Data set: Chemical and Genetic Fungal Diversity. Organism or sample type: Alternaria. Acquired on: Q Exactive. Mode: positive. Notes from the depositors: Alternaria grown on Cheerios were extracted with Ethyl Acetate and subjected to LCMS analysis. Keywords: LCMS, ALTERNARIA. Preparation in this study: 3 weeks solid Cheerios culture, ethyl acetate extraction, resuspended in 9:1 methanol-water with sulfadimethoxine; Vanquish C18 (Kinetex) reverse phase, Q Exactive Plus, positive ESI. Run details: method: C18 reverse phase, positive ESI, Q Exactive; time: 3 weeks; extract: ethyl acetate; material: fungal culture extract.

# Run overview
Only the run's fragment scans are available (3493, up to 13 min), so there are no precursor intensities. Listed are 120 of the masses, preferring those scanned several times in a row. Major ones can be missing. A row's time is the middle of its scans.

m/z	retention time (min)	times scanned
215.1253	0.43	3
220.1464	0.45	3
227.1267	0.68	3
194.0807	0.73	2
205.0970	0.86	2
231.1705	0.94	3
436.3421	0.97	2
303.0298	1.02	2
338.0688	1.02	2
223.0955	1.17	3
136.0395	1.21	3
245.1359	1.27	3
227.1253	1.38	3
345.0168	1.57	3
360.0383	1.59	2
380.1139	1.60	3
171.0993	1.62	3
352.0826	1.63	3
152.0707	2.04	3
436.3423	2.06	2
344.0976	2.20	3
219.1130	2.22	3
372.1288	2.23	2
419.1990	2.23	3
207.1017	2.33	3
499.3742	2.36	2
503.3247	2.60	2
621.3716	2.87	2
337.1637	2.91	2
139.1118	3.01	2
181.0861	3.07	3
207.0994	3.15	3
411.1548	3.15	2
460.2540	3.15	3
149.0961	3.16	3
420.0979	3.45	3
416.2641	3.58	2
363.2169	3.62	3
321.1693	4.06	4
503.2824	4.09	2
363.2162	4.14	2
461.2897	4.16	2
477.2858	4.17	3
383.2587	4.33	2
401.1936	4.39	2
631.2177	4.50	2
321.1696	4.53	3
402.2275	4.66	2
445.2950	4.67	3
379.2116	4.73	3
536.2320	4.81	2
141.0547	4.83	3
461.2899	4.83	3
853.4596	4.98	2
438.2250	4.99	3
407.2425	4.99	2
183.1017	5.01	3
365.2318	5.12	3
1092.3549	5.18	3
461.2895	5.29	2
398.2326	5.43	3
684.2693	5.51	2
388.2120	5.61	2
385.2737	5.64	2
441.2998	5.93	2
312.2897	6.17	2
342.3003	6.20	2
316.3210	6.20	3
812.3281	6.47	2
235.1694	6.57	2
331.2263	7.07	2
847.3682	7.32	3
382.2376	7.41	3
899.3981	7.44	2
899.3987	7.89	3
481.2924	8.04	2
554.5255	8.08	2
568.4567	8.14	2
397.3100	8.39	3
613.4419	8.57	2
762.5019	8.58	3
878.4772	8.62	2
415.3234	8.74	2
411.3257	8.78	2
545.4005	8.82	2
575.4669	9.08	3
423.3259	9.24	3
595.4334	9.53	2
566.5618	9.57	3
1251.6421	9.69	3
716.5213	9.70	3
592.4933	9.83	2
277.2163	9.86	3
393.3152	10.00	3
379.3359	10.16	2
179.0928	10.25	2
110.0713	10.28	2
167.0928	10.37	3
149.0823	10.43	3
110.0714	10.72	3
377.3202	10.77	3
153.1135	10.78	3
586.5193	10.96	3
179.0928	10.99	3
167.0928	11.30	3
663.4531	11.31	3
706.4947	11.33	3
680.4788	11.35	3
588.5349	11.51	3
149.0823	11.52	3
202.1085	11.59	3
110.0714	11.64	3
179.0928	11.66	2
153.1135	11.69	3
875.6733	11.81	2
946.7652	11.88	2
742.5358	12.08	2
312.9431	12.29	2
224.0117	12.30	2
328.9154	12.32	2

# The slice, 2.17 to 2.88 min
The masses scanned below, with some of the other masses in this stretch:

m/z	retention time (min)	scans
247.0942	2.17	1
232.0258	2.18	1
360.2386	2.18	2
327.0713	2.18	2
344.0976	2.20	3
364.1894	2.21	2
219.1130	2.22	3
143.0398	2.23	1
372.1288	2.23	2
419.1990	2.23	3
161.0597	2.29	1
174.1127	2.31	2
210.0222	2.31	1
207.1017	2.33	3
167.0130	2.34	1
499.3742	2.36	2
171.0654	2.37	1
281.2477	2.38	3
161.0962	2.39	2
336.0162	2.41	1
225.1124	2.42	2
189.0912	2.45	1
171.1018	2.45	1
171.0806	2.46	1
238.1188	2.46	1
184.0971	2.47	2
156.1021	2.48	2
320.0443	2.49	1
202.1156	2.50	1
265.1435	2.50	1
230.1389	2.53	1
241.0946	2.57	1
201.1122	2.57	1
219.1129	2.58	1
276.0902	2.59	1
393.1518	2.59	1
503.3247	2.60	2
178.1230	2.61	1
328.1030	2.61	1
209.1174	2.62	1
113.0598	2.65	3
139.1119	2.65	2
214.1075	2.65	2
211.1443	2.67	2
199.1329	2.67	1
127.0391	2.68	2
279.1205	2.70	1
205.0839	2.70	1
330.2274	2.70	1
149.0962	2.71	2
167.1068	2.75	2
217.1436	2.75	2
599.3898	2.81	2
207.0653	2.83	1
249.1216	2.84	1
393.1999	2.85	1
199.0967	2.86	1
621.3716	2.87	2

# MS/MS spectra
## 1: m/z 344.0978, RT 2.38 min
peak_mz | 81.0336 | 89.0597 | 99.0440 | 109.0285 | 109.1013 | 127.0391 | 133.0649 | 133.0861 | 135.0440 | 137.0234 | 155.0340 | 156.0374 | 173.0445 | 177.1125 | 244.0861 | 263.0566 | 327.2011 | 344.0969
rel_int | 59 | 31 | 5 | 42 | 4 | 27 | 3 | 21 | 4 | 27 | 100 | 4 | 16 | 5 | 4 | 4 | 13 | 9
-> Composition C14H18NO9+; not identified further.

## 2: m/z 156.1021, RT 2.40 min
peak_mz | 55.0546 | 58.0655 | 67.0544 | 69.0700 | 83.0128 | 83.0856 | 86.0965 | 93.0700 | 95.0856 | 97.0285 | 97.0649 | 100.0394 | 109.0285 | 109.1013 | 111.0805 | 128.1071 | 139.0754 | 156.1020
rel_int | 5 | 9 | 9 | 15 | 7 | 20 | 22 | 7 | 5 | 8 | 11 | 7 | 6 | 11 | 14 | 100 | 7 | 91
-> Fragments: 128.1071 C7H14NO+, 111.0805 C7H11O+, 97.0649 C6H9O+, 86.0965 C5H12N+, 83.0856 C6H11+, 69.0700 C5H9+. C8H13NO2, [M+H]+: Bemegride or an isomer (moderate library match). CCC1(C)CC(=O)NC(=O)C1

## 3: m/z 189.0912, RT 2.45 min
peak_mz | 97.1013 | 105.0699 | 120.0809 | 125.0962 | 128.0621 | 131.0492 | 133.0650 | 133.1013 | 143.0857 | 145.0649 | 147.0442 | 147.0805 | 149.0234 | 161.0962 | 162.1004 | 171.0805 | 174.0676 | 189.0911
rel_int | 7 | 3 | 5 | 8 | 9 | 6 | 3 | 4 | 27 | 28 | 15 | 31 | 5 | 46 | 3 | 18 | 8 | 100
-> Composition C12H13O2+; not identified further.

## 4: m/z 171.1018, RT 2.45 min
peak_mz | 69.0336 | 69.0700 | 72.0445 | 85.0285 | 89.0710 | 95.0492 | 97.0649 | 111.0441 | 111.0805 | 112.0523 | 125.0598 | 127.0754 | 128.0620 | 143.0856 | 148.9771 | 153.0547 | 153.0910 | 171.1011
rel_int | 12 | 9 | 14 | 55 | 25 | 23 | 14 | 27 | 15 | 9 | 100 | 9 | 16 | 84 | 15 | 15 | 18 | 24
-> Ion C9H15O3+, likely [M+H]+ of C9H14O3; structure open.
Candidates for C9H14O3 [M+H]+, with the chance of each:
- 11% CC1=CC(=O)CC(CC(C)O)O1 (in silico)
- 3% 7-methyl-1,6-dioxaspiro[4.5]decan-9-one, CC1CC(=O)CC2(CCCO2)O1
- 86% not listed

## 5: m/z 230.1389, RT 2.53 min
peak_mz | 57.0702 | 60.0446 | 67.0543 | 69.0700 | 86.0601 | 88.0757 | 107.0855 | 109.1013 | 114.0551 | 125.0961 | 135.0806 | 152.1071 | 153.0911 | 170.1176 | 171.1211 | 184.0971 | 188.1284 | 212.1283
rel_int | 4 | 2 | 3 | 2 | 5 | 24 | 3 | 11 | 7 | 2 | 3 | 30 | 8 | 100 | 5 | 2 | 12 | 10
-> Composition C11H20NO4+; not identified further.

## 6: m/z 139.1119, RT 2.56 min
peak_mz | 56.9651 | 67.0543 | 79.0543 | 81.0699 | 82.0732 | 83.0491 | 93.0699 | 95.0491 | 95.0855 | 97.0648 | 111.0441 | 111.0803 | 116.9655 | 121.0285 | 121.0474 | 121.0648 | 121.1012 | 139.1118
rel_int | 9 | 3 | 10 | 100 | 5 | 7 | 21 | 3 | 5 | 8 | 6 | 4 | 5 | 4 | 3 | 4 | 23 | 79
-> Composition C9H15O+; not identified further.

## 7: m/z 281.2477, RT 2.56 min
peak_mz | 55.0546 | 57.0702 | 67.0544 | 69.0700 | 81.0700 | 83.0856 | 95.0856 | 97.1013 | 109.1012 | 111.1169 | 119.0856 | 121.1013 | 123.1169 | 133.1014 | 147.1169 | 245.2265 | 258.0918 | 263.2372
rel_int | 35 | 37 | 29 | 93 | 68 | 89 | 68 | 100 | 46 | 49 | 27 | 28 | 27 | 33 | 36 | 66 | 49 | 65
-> Assigned ions: 97.1013 C7H13+, 69.0700 C5H9+. Composition C18H33O2+; not identified further. Class: Fatty Acyls.

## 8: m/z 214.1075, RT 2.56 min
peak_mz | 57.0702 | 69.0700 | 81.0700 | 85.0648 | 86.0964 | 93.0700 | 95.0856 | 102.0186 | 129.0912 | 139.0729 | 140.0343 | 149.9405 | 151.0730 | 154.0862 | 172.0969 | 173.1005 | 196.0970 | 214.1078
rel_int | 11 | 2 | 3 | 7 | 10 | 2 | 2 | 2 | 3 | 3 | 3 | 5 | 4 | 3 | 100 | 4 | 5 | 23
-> Composition C10H16NO4+; not identified further.

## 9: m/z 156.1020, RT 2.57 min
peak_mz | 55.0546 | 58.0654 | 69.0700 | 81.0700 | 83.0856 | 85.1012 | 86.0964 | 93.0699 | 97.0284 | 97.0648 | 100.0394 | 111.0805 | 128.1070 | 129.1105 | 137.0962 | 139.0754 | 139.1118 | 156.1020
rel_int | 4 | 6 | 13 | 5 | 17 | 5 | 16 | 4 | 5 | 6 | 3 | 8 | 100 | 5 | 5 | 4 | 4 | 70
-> Ion C8H14NO2+, likely [M+H]+ of C8H13NO2; structure open.
Candidates for C8H13NO2 [M+H]+, with the chance of each:
- 9% Bemegride, CCC1(C)CC(=O)NC(=O)C1
- 9% 3-hydroxy-2-(2-methylpropyl)-1,2-dihydropyrrol-5-one, CC(C)CC1NC(=O)C=C1O
- 9% 3-butan-2-ylpyrrolidine-2,5-dione, CCC(C)C1CC(=O)NC1=O
- 73% not listed

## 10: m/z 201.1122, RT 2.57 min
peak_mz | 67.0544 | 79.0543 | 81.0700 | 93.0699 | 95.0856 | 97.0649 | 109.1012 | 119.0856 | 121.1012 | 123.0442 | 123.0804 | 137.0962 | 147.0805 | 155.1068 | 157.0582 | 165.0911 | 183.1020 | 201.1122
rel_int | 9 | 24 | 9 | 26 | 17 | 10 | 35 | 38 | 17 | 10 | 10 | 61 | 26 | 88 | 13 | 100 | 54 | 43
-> Composition C10H17O4+; not identified further.

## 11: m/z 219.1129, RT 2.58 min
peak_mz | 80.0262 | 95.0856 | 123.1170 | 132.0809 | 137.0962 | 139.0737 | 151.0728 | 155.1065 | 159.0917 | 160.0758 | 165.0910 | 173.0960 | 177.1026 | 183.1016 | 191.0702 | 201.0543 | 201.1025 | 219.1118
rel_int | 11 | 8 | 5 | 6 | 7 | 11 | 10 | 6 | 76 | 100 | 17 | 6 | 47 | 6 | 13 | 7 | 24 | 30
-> Fragment formulas: 201.1025 C12H13N2O+, 177.1026 C10H13N2O+, 160.0758 C10H10NO+, 159.0917 C10H11N2+. Ion C12H15N2O2+, likely [M+H]+ of C12H14N2O2; structure open. Class: Indoles and derivatives.

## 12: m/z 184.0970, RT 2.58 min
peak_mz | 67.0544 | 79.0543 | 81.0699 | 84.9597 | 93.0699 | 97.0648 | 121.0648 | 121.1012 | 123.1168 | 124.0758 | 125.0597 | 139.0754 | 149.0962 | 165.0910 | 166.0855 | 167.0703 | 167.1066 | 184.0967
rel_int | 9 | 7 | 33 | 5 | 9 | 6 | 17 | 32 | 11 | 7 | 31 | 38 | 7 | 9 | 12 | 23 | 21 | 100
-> Ion C9H14NO3+, likely [M+H]+ of C9H13NO3; structure open.
Candidates for C9H13NO3 [M+H]+, with the chance of each:
- 20% 3-Aipta, CC(=O)C1=C(O)C(C(C)C)NC1=O
- 80% not listed

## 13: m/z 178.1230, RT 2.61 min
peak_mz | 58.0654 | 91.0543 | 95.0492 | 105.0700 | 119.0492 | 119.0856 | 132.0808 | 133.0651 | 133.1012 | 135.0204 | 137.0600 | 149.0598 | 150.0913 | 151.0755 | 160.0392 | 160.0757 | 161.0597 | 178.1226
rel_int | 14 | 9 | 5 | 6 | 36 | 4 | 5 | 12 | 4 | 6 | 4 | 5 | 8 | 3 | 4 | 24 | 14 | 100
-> Composition C11H16NO+; not identified further.
Candidates for C11H16NO [M]+, with the chance of each:
- 25% (2-formylphenyl)methyl-trimethylazanium, C[N+](C)(C)Cc1ccccc1C=O
- 4% trimethyl(phenacyl)azanium, C[N+](C)(C)CC(=O)c1ccccc1
- 3% (3-formylphenyl)methyl-trimethylazanium, C[N+](C)(C)Cc1cccc(C=O)c1
- 68% not listed

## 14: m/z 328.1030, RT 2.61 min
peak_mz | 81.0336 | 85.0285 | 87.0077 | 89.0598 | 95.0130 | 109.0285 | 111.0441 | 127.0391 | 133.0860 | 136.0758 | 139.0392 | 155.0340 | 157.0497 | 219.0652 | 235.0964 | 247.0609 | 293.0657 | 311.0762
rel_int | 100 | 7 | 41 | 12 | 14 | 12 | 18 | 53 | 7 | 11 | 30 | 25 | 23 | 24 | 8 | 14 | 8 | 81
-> Ion C14H18NO8+, likely [M+NH4]+ of C14H14O8; structure open.

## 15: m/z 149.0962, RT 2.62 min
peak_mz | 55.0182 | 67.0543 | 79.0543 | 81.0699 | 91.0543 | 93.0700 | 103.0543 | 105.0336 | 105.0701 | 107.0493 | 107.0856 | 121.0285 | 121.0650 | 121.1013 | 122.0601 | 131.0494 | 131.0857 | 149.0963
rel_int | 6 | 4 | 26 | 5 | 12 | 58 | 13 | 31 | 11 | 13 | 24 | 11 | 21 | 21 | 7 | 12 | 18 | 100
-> Assigned ions: 121.1013 C9H13+, 121.0650 C8H9O+, 107.0856 C8H11+, 105.0336 C7H5O+, 93.0700 C7H9+, 79.0543 C6H7+. Composition C10H13O+; not identified further. Possibly formed in the source.

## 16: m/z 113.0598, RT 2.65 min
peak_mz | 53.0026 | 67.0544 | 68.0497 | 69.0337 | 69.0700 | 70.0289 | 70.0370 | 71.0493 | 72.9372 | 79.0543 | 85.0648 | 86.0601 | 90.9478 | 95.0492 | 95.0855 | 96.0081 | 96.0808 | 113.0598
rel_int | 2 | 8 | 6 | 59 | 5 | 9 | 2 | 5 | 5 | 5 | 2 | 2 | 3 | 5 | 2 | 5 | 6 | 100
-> Composition C6H9O2+; not identified further.
Candidates for C6H10O3 [M+H-H2O]+, with the chance of each:
- 14% (Hydroxyethyl)methacrylate, C=C(C)C(=O)OCCO
- 86% not listed

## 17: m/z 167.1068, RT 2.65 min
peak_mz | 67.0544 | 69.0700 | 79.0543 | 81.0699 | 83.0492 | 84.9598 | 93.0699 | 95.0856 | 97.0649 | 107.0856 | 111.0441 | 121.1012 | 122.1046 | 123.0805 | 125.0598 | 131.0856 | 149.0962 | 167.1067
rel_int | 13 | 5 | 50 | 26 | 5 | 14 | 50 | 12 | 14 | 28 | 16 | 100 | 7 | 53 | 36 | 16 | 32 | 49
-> Composition C10H15O2+; not identified further.

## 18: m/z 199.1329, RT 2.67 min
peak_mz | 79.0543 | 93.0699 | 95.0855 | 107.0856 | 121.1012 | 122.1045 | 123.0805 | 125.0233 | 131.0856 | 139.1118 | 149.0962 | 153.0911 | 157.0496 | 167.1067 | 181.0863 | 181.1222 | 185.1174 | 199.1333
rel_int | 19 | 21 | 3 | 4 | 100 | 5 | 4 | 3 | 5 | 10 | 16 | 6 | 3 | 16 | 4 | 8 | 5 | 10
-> Ion C11H19O3+, likely [M+H]+ of C11H18O3; structure open.

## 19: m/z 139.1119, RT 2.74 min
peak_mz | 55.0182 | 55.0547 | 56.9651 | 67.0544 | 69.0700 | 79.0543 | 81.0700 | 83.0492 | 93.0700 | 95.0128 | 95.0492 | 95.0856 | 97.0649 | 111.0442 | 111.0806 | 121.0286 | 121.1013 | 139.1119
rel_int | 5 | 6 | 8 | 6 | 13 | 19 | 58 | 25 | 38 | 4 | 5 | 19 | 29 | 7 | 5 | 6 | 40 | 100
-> Peaks explained: 121.1013 C9H13+, 97.0649 C6H9O+, 93.0700 C7H9+, 83.0492 C5H7O+, 81.0700 C6H9+, 79.0543 C6H7+. Composition C9H15O+; not identified further.

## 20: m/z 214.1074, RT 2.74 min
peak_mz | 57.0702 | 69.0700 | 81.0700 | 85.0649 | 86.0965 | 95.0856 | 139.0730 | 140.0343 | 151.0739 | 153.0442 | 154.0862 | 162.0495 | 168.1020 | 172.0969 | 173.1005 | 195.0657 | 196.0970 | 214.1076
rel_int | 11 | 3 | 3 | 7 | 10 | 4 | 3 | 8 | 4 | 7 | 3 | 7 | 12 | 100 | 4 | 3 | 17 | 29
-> Ion C10H16NO4+, likely [M+H]+ of C10H15NO4; structure open.

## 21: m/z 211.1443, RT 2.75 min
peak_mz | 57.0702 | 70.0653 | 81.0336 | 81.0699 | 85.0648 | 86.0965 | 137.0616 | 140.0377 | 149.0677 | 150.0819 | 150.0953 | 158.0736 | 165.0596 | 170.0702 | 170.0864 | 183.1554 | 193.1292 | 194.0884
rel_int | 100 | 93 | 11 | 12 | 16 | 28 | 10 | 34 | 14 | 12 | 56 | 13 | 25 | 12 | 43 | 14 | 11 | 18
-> Ion C11H19N2O2+, likely [M+H]+ of C11H18N2O2; structure open. A better scan would help confirm this.
Candidates for C11H18N2O2 [M+H]+, with the chance of each:
- 44% Cyclo(proline-leucine), CC(C)CC1NC(=O)C2CCCN2C1=O
- 8% CC(C)CC1C(=O)NC2CCCN2C1=O
- 48% not listed

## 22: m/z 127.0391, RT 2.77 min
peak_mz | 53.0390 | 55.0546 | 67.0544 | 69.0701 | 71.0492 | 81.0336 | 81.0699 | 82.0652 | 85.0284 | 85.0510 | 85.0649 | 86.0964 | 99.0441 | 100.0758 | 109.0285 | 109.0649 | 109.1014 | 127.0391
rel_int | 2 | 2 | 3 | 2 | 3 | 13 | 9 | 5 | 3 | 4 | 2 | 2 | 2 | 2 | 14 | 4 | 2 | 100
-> Neutral losses: H2O to 109.0285, C2H2O to 85.0284, CH2O2 to 81.0336, C2H2O3 to 53.0390. Fragments with one fitting formula: 109.0285 C6H5O2+, 85.0284 C4H5O2+, 81.0336 C5H5O+, 71.0492 C4H7O+, 67.0544 C5H7+.

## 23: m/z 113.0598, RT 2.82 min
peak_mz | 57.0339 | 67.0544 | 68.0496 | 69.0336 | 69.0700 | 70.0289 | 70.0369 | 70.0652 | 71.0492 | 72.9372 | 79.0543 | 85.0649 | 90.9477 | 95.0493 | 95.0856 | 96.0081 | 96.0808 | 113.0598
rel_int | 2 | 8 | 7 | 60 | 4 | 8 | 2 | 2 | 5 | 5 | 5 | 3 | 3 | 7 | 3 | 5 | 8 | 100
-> Fragment formulas: 69.0336 C4H5O+, 67.0544 C5H7+. Composition C6H9O2+; not identified further.
Candidates for C6H10O3 [M+H-H2O]+, with the chance of each:
- 14% (Hydroxyethyl)methacrylate, C=C(C)C(=O)OCCO
- 86% not listed

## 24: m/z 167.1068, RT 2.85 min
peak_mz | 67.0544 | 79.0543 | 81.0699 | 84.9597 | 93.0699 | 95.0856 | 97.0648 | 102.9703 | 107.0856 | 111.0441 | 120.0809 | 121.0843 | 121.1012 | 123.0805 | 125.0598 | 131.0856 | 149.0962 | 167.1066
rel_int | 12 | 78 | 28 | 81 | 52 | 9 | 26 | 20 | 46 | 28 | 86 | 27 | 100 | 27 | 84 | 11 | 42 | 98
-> Neutral losses: H2O to 149.0962, C3H6 to 125.0598, CH2O2 to 121.1012, C2H4O2 to 107.0856. Fragments with one fitting formula: 125.0598 C7H9O2+, 121.1012 C9H13+, 120.0809 C8H10N+, 93.0699 C7H9+, 79.0543 C6H7+. Possible markers: 120.0809 (phenylalanine immonium).

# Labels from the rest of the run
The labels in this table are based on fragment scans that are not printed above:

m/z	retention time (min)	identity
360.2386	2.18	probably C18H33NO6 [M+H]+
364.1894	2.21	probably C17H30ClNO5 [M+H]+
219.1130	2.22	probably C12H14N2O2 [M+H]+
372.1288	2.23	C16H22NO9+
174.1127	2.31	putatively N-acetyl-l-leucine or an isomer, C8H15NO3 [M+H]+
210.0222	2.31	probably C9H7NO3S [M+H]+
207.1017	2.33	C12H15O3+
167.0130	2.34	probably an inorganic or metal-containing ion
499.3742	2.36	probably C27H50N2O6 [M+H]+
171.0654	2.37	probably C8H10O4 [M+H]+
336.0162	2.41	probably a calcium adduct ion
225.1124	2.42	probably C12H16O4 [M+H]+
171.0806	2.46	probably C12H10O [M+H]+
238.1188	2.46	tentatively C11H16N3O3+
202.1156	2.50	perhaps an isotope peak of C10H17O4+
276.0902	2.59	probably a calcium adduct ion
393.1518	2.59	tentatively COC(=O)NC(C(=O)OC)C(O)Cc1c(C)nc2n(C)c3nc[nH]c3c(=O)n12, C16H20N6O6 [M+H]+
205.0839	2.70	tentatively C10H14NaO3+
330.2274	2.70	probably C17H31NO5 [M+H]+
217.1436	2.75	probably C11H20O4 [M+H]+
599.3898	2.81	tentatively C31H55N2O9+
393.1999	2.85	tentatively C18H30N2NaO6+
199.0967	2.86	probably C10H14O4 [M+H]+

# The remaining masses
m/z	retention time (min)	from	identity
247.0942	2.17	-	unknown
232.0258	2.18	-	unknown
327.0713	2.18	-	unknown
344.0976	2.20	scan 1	C14H18NO9+
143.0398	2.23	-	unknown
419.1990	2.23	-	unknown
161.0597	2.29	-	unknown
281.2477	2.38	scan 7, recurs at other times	C18H33O2+ (perhaps background, or a peak's tail)
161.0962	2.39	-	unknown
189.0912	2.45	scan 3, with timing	probably [M+H-2H2O]+ of the molecule that gives 225.1124 (C12H16O4)
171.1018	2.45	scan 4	probably C9H14O3 [M+H]+
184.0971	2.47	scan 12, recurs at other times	probably C9H13NO3 [M+H]+ (perhaps background, or a peak's tail)
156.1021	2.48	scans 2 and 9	tentatively Bemegride or an isomer, C8H13NO2 [M+H]+
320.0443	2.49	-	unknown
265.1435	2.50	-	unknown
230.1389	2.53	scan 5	C11H20NO4+
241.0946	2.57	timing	probably [M+Na]+ of the molecule that gives 219.1129 (C12H14N2O2)
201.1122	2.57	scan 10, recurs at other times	C10H17O4+ (perhaps background, or a peak's tail)
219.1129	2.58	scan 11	probably C12H14N2O2 [M+H]+
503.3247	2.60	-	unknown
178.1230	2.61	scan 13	C11H16NO+
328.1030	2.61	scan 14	probably C14H14O8 [M+NH4]+
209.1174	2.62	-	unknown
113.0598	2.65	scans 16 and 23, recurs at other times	C6H9O2+ (perhaps background, or a peak's tail)
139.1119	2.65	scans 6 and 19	C9H15O+
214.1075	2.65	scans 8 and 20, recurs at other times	probably C10H15NO4 [M+H]+ (perhaps background, or a peak's tail)
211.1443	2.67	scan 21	probably C11H18N2O2 [M+H]+
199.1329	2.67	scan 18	probably C11H18O3 [M+H]+
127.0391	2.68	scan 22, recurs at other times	unknown (perhaps background, or a peak's tail)
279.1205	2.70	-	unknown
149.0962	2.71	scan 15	C10H13O+
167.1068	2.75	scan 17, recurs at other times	C10H15O2+ (perhaps background, or a peak's tail)
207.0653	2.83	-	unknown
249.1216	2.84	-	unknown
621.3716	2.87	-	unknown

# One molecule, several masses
- At 2.42 min, 2 masses probably come from one molecule, C12H16O4: 225.1124 [M+H]+ and 189.0912 [M+H-2H2O]+.
- At 2.58 min, 2 masses probably come from one molecule, C12H14N2O2: 219.1129 [M+H]+ and 241.0946 [M+Na]+.